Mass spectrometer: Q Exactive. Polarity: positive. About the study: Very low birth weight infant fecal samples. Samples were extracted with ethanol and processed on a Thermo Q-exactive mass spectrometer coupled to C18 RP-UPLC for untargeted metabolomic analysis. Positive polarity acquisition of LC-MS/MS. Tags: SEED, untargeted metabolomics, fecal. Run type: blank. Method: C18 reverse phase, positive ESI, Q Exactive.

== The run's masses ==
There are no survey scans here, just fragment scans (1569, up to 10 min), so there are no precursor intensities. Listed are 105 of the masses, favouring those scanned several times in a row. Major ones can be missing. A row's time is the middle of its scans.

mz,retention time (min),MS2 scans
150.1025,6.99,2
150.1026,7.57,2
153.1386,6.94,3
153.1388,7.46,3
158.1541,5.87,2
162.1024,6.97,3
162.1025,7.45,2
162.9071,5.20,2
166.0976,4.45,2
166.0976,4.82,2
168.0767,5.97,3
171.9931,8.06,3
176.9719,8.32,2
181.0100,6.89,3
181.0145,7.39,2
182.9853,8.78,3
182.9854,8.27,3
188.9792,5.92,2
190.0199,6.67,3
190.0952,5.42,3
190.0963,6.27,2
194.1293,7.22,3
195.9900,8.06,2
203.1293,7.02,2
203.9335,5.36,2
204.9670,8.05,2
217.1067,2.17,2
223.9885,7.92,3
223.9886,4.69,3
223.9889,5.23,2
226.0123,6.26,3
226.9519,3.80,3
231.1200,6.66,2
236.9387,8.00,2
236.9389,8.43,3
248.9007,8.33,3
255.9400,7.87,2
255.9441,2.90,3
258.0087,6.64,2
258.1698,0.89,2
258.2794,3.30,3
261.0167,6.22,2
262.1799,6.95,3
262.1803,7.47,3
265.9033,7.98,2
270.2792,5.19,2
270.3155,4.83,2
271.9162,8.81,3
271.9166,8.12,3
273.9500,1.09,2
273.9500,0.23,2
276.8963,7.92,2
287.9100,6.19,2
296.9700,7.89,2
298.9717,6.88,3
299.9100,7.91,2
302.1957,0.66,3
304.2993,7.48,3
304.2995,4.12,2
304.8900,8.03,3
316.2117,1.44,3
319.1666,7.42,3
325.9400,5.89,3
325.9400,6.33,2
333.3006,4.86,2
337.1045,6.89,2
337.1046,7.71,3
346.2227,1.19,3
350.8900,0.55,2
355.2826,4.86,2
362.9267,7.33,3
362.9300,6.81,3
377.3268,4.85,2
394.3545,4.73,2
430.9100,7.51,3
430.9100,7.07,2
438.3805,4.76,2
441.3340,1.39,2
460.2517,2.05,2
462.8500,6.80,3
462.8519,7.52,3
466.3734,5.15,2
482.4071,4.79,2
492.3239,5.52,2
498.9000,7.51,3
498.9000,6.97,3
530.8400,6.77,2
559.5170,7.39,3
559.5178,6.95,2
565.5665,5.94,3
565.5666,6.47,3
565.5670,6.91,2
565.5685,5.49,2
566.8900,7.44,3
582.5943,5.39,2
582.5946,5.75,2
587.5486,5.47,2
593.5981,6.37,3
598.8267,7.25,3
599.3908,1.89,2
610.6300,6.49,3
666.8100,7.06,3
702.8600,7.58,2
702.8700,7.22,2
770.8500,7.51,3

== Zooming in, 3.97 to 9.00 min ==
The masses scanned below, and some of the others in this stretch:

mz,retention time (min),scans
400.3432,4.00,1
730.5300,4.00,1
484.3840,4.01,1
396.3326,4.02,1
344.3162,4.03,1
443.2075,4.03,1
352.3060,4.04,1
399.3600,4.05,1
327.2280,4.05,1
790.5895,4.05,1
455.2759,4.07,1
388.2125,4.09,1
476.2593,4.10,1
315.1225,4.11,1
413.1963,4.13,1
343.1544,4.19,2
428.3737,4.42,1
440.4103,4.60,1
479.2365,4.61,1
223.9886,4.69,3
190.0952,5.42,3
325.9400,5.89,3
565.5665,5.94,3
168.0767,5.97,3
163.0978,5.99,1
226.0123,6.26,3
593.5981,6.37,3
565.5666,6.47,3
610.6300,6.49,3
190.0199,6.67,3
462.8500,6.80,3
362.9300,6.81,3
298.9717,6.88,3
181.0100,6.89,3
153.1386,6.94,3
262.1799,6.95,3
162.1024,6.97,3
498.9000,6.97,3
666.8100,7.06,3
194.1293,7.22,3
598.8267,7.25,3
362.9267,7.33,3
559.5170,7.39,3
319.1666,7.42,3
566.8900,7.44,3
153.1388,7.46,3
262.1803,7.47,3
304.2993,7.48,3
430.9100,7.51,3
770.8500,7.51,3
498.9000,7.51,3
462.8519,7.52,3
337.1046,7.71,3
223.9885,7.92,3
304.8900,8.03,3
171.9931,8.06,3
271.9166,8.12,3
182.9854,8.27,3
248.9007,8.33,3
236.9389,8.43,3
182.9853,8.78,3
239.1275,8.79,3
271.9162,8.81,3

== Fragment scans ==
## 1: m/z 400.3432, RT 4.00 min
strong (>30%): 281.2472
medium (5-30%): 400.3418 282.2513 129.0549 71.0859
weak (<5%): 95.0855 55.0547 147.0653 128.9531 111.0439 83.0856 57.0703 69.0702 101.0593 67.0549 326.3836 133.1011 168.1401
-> Ion formula C23H46NO4+; adduct and structure open. Estimated probability 0.99.
Peaks: 400.3418 = C23H46NO4+ (precursor); 281.2472 = C18H33O2+; 129.0549 = C6H9O3+; 71.0859 = C5H11+
Ranked candidates for C23H46NO4 [M]+: 2-[(3S)-3-acetyloxyhexadecanoyl]oxyethyl-trimethylazanium, CCCCCCCCCCCCCC(CC(=O)OCC[N+](C)(C)C)OC(C)=O (0.18); other (0.82)

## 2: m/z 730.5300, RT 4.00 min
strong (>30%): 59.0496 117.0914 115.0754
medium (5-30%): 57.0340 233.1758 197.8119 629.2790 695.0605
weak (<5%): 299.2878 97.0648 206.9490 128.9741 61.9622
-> Best ion formula, uncertain: C36H76NO13+. Estimated probability 0.67.
Peaks: 233.1758 = C12H25O4+; 117.0914 = C6H13O2+; 115.0754 = C6H11O2+; 97.0648 = C6H9O+; 59.0496 = C3H7O+; 57.0340 = C3H5O+
Ranked candidates for C36H72O13 [M+NH4]+: CC(O)COC(C)COC(C)COC(C)COC(C)COC(C)COC(C)COC(C)COC(C)COC(C)COC(C)COCC1CO1 (in silico) (0.12); other (0.88)

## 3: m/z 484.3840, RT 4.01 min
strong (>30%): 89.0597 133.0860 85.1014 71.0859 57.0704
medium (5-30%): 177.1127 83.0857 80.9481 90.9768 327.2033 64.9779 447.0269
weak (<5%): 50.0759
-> [M+NH4]+ of C24H50O8; a weak lead is CCCCCCCCCCOCCOCCOCCOCCOCCOCCOCCO or something close to it. Estimated probability 0.69. Likely class: Organooxygen compounds.
Peaks: 177.1127 = C8H17O4+; 133.0860 = C6H13O3+; 89.0597 = C4H9O2+; 85.1014 = C6H13+; 83.0857 = C6H11+; 71.0859 = C5H11+; 57.0704 = C4H9+

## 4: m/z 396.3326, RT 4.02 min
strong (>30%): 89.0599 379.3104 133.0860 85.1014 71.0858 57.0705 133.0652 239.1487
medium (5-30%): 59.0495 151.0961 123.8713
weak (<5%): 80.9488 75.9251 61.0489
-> [M+NH4]+ of C20H42O6; a weak lead is 2-[2-[2-[2-(2-decoxyethoxy)ethoxy]ethoxy]ethoxy]ethanol, CCCCCCCCCCOCCOCCOCCOCCOCCO or something close to it. Estimated probability 0.50.
Peaks: 239.1487 = C10H23O6+; 151.0961 = C6H15O4+; 133.0860 = C6H13O3+; 133.0652 = C9H9O+; 89.0599 = C4H9O2+; 85.1014 = C6H13+; 71.0858 = C5H11+; 59.0495 = C3H7O+; 57.0705 = C4H9+

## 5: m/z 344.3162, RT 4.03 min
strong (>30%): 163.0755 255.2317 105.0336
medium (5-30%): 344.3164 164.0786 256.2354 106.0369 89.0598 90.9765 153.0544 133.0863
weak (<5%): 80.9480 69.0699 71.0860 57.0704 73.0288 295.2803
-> Likely formula C20H42NO3 ([M]+, ion C20H42NO3+).

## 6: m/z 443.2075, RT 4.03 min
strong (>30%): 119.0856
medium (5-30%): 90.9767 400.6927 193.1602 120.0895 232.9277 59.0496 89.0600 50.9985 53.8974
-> Best ion formula, uncertain: C25H31O7+. Another ion of the same compound would help confirm this. Estimated probability 0.74.
Peaks: 119.0856 = C9H11+; 59.0496 = C3H7O+

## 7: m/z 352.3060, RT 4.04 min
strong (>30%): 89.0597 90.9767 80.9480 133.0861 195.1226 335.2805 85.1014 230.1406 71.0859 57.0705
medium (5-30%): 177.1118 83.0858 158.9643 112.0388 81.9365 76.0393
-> [M+NH4]+ of C18H38O5; a weak lead is 2-[2-[2-(2-decoxyethoxy)ethoxy]ethoxy]ethanol, CCCCCCCCCCOCCOCCOCCOCCO or something close to it. Estimated probability 0.61.
Peaks: 335.2805 = C18H39O5+; 195.1226 = C8H19O5+; 85.1014 = C6H13+; 83.0858 = C6H11+; 71.0859 = C5H11+; 57.0705 = C4H9+

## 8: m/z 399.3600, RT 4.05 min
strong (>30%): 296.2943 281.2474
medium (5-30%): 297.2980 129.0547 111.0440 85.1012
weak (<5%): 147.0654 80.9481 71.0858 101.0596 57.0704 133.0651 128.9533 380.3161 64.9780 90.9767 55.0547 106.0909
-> [M+H]+ of C23H46N2O3; probably pendecamaine, CCCCCCCCCCCCCCCC(=O)NCCC[N+](C)(C)CC(=O)[O-] or a near isomer. Estimated probability 0.81. Likely class: Carboxylic acids and derivatives.
Peaks: 296.2943 = C19H38NO+; 281.2474 = C18H33O2+; 129.0547 = C6H9O3+; 111.0440 = C6H7O2+; 85.1012 = C6H13+

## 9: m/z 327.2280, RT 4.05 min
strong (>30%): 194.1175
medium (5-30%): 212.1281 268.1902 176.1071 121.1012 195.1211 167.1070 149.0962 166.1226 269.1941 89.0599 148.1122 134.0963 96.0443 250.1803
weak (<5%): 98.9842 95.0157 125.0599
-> Likely formula C17H27NO4 ([M+NH4]+, ion C17H31N2O4+). Estimated probability 0.99.
Peaks: 268.1902 = C15H26NO3+; 250.1803 = C15H24NO2+; 212.1281 = C11H18NO3+; 194.1175 = C11H16NO2+; 176.1071 = C11H14NO+; 167.1070 = C10H15O2+; 166.1226 = C10H16NO+; 149.0962 = C10H13O+; 148.1122 = C10H14N+; 134.0963 = C9H12N+; 121.1012 = C9H13+; 96.0443 = C5H6NO+

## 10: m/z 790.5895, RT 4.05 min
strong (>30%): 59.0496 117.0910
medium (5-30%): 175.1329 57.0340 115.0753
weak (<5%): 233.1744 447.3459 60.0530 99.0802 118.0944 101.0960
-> [M+NH4]+ of C39H80O14, probably CC(O)COC(C)COC(C)COC(C)COC(C)COC(C)COC(C)COC(C)COC(C)COC(C)COC(C)COC(C)COC(C)CO. Estimated probability 0.77. Likely class: Organooxygen compounds.
Peaks: 175.1329 = C9H19O3+; 117.0910 = C6H13O2+; 115.0753 = C6H11O2+; 59.0496 = C3H7O+; 57.0340 = C3H5O+
Ranked candidates for C39H80O14 [M+NH4]+: CC(O)COC(C)COC(C)COC(C)COC(C)COC(C)COC(C)COC(C)COC(C)COC(C)COC(C)COC(C)COC(C)CO (0.77); other (0.23)

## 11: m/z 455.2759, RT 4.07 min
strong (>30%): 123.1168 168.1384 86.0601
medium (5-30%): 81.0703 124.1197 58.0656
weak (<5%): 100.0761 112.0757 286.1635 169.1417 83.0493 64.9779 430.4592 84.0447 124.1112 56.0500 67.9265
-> Low-mass fragments fit 168.1384 C10H18NO+, 123.1168 C9H15+, 86.0601 C4H8NO+, 81.0703 C6H9+, 58.0656 C3H8N+. Candidate ion formulas, none certain: C23H39N2O7+, score 0.46.

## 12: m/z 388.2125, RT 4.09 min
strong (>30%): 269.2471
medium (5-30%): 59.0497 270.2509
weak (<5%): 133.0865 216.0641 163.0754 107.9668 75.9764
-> Ion formula C22H30NO5+; adduct and structure open. This scan alone may not settle the call. Some main peaks are unassigned, so the spectrum may be mixed.

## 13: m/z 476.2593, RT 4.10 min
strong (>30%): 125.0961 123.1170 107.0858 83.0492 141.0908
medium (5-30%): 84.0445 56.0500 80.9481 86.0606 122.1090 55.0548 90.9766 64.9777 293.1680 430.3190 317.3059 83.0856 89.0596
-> Best ion formula, uncertain: C21H38N3O9+. Another ion of the same compound would help confirm this. Estimated probability 0.61.
Peaks: 141.0908 = C8H13O2+; 125.0961 = C8H13O+; 123.1170 = C9H15+; 107.0858 = C8H11+; 89.0596 = C4H9O2+; 86.0606 = C4H8NO+; 84.0445 = C4H6NO+; 83.0856 = C6H11+; 83.0492 = C5H7O+; 56.0500 = C3H6N+; 55.0548 = C4H7+

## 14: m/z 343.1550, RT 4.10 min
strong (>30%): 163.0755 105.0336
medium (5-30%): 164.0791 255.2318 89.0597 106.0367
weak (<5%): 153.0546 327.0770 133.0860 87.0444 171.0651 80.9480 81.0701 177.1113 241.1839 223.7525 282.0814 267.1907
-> Tentatively Di(propylene glycol) dibenzoate, CC(COCC(C)OC(=O)c1ccccc1)OC(=O)c1ccccc1 (C20H22O5, [M+H]+). Estimated probability 0.60. Likely class: Benzene and substituted derivatives.
Peaks: 163.0755 = C10H11O2+; 105.0336 = C7H5O+
Ranked candidates for C20H22O5 [M+H]+: Di(propylene glycol) dibenzoate, CC(COCC(C)OC(=O)c1ccccc1)OC(=O)c1ccccc1 (0.60); 2-(2-benzoyloxypropoxy)propyl benzoate, CC(COC(=O)c1ccccc1)OCC(C)OC(=O)c1ccccc1 (0.11); 3-(3-benzoyloxypropoxy)propyl benzoate, O=C(OCCCOCCCOC(=O)c1ccccc1)c1ccccc1 (0.10); 2-(1-benzoyloxypropan-2-yloxy)propyl benzoate, CC(COC(=O)c1ccccc1)OC(C)COC(=O)c1ccccc1 (0.09); other (0.10)

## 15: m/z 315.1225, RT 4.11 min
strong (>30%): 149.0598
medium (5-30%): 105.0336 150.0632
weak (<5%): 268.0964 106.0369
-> [M+H]+ of C18H18O5, probably Diethylene glycol dibenzoate, O=C(OCCOCCOC(=O)c1ccccc1)c1ccccc1. Estimated probability 0.84.
Peaks: 149.0598 = C9H9O2+; 105.0336 = C7H5O+ benzoyl
Ranked candidates for C18H18O5 [M+H]+: Diethylene glycol dibenzoate, O=C(OCCOCCOC(=O)c1ccccc1)c1ccccc1 (0.84); other (0.16)

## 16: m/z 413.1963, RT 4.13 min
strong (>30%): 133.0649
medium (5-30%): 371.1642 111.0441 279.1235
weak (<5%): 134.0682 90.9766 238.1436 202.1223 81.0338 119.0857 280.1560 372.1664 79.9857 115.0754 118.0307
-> Best ion formula, uncertain: C24H29O6+. Estimated probability 0.80.
Peaks: 279.1235 = C15H19O5+; 133.0649 = C9H9O+; 111.0441 = C6H7O2+

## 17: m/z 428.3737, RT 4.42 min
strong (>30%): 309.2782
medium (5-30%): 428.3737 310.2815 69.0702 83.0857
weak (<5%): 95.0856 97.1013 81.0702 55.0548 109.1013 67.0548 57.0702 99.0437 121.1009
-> Ion formula C25H50NO4+; adduct and structure open. Estimated probability 1.00.
Peaks: 428.3737 = C25H50NO4+ (precursor); 309.2782 = C20H37O2+; 83.0857 = C6H11+; 69.0702 = C5H9+

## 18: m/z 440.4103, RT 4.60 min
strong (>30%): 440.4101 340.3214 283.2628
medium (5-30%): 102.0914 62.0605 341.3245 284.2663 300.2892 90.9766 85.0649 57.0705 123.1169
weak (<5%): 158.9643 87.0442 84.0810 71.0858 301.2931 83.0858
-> Likely formula C27H53NO3 ([M+H]+, ion C27H54NO3+). Estimated probability 0.96. Likely class: Fatty Acyls.
Peaks: 440.4101 = C27H54NO3+ (precursor); 340.3214 = C21H42NO2+; 300.2892 = C18H38NO2+; 283.2628 = C18H35O2+; 123.1169 = C9H15+; 102.0914 = C5H12NO+; 87.0442 = C4H7O2+; 85.0649 = C5H9O+; 84.0810 = C5H10N+; 62.0605 = C2H8NO+; 57.0705 = C4H9+
Ranked candidates for C27H53NO3 [M+H]+: CCCCCCCCCCCCCCCC(=O)OCCN1C(C)(C)CC(O)CC1(C)C (in silico) (0.20); other (0.80)

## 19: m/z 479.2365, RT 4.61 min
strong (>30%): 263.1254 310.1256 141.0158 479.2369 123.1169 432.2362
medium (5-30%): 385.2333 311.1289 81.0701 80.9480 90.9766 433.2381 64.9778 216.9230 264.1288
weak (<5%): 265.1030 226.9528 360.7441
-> Likely formula C22H36N2O8 ([M+Na]+, ion C22H36N2NaO8+). Estimated probability 0.91. Likely class: Prenol lipids.
Peaks: 479.2369 = C22H36N2NaO8+ (precursor); 385.2333 = C19H33N2O6+; 310.1256 = C13H21NNaO6+; 265.1030 = C9H17N2O7+; 263.1254 = C13H20NaO4+; 141.0158 = C4H6NaO4+; 123.1169 = C9H15+; 81.0701 = C6H9+

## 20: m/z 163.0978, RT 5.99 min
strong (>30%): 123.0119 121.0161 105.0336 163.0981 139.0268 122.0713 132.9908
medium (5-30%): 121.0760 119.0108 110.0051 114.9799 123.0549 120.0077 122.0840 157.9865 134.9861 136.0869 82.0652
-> Best ion formula, uncertain: C8H11N4+. This spectrum alone may not be enough to confirm it.

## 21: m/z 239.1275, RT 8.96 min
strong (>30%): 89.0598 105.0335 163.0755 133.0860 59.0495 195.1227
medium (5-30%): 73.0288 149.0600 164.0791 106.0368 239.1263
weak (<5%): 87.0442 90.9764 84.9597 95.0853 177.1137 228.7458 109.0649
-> Likely formula C13H18O4 ([M+H]+, ion C13H19O4+). Estimated probability 0.90.
Peaks: 239.1263 = C13H19O4+ (precursor); 163.0755 = C10H11O2+; 149.0600 = C9H9O2+; 133.0860 = C6H13O3+; 105.0335 = C7H5O+; 95.0853 = C7H11+; 89.0598 = C4H9O2+; 87.0442 = C4H7O2+; 73.0288 = C3H5O2+; 59.0495 = C3H7O+
Ranked candidates for C13H18O4 [M+H]+: 2-[2-(2-methoxyethoxy)ethoxy]-1-phenylethanone, COCCOCCOCC(=O)c1ccccc1 (0.14); 1-(2-hydroxypropoxy)propan-2-yl benzoate, CC(O)COCC(C)OC(=O)c1ccccc1 (0.09); other (0.77)

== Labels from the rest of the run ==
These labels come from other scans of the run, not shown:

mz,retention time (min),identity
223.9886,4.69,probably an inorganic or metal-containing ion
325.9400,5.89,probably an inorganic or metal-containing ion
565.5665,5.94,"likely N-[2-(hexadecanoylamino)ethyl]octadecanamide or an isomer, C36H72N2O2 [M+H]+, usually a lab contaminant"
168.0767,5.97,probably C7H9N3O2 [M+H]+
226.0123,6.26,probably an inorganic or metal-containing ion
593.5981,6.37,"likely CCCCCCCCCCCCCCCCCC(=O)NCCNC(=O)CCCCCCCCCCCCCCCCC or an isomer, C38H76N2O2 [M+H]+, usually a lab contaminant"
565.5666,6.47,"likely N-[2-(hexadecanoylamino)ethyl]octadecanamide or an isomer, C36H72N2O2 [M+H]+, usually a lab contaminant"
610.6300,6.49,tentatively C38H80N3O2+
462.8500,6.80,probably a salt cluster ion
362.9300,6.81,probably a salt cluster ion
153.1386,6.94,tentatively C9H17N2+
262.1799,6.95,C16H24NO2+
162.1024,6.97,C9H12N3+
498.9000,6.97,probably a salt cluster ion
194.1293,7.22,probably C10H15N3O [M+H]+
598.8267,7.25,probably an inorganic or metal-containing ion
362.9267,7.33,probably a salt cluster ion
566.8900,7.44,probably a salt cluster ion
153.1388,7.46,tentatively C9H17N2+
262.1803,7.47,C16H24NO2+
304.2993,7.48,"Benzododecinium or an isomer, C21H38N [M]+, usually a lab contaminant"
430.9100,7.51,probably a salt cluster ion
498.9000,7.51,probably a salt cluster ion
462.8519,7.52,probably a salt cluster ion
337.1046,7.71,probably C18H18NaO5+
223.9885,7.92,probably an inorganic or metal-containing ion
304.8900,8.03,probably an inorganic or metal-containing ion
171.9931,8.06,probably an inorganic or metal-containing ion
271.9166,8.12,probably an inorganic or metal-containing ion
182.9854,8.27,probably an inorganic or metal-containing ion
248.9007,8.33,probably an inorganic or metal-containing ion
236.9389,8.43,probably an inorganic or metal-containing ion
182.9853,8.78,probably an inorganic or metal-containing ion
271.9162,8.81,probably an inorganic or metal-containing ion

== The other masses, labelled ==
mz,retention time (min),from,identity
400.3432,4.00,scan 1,C23H46NO4+
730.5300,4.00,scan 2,tentatively C36H76NO13+
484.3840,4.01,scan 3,"tentatively CCCCCCCCCCOCCOCCOCCOCCOCCOCCOCCO or an isomer, C24H50O8 [M+NH4]+, usually a lab contaminant"
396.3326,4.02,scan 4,"tentatively 2-[2-[2-[2-(2-decoxyethoxy)ethoxy]ethoxy]ethoxy]ethanol or an isomer, C20H42O6 [M+NH4]+, usually a lab contaminant"
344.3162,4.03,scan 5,probably C20H42NO3 [M]+
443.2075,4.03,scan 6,tentatively C25H31O7+
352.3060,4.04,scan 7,"tentatively 2-[2-[2-(2-decoxyethoxy)ethoxy]ethoxy]ethanol or an isomer, C18H38O5 [M+NH4]+, usually a lab contaminant"
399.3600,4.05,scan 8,"likely pendecamaine or an isomer, C23H46N2O3 [M+H]+, usually a lab contaminant"
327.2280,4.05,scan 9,probably C17H27NO4 [M+NH4]+
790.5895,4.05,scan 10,"likely CC(O)COC(C)COC(C)COC(C)COC(C)COC(C)COC(C)COC(C)COC(C)COC(C)COC(C)COC(C)COC(C)CO, C39H80O14 [M+NH4]+, usually a lab contaminant"
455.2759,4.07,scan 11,not assigned
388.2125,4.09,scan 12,probably C22H30NO5+ (the spectrum may be mixed)
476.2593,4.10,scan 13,tentatively C21H38N3O9+
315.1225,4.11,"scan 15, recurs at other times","likely Diethylene glycol dibenzoate, C18H18O5 [M+H]+, usually a lab contaminant (perhaps background, or a peak's tail)"
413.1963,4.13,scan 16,tentatively C24H29O6+
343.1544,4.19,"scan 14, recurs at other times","tentatively Di(propylene glycol) dibenzoate, C20H22O5 [M+H]+, usually a lab contaminant (perhaps background, or a peak's tail)"
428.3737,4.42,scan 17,C25H50NO4+
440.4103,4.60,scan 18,probably C27H53NO3 [M+H]+
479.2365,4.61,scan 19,probably C22H36N2O8 [M+Na]+
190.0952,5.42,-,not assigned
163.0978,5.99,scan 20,tentatively C8H11N4+
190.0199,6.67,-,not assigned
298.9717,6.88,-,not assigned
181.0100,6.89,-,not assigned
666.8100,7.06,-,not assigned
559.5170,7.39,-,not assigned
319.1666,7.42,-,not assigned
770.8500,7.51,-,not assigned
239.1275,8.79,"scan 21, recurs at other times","probably C13H18O4 [M+H]+ (perhaps background, or a peak's tail)"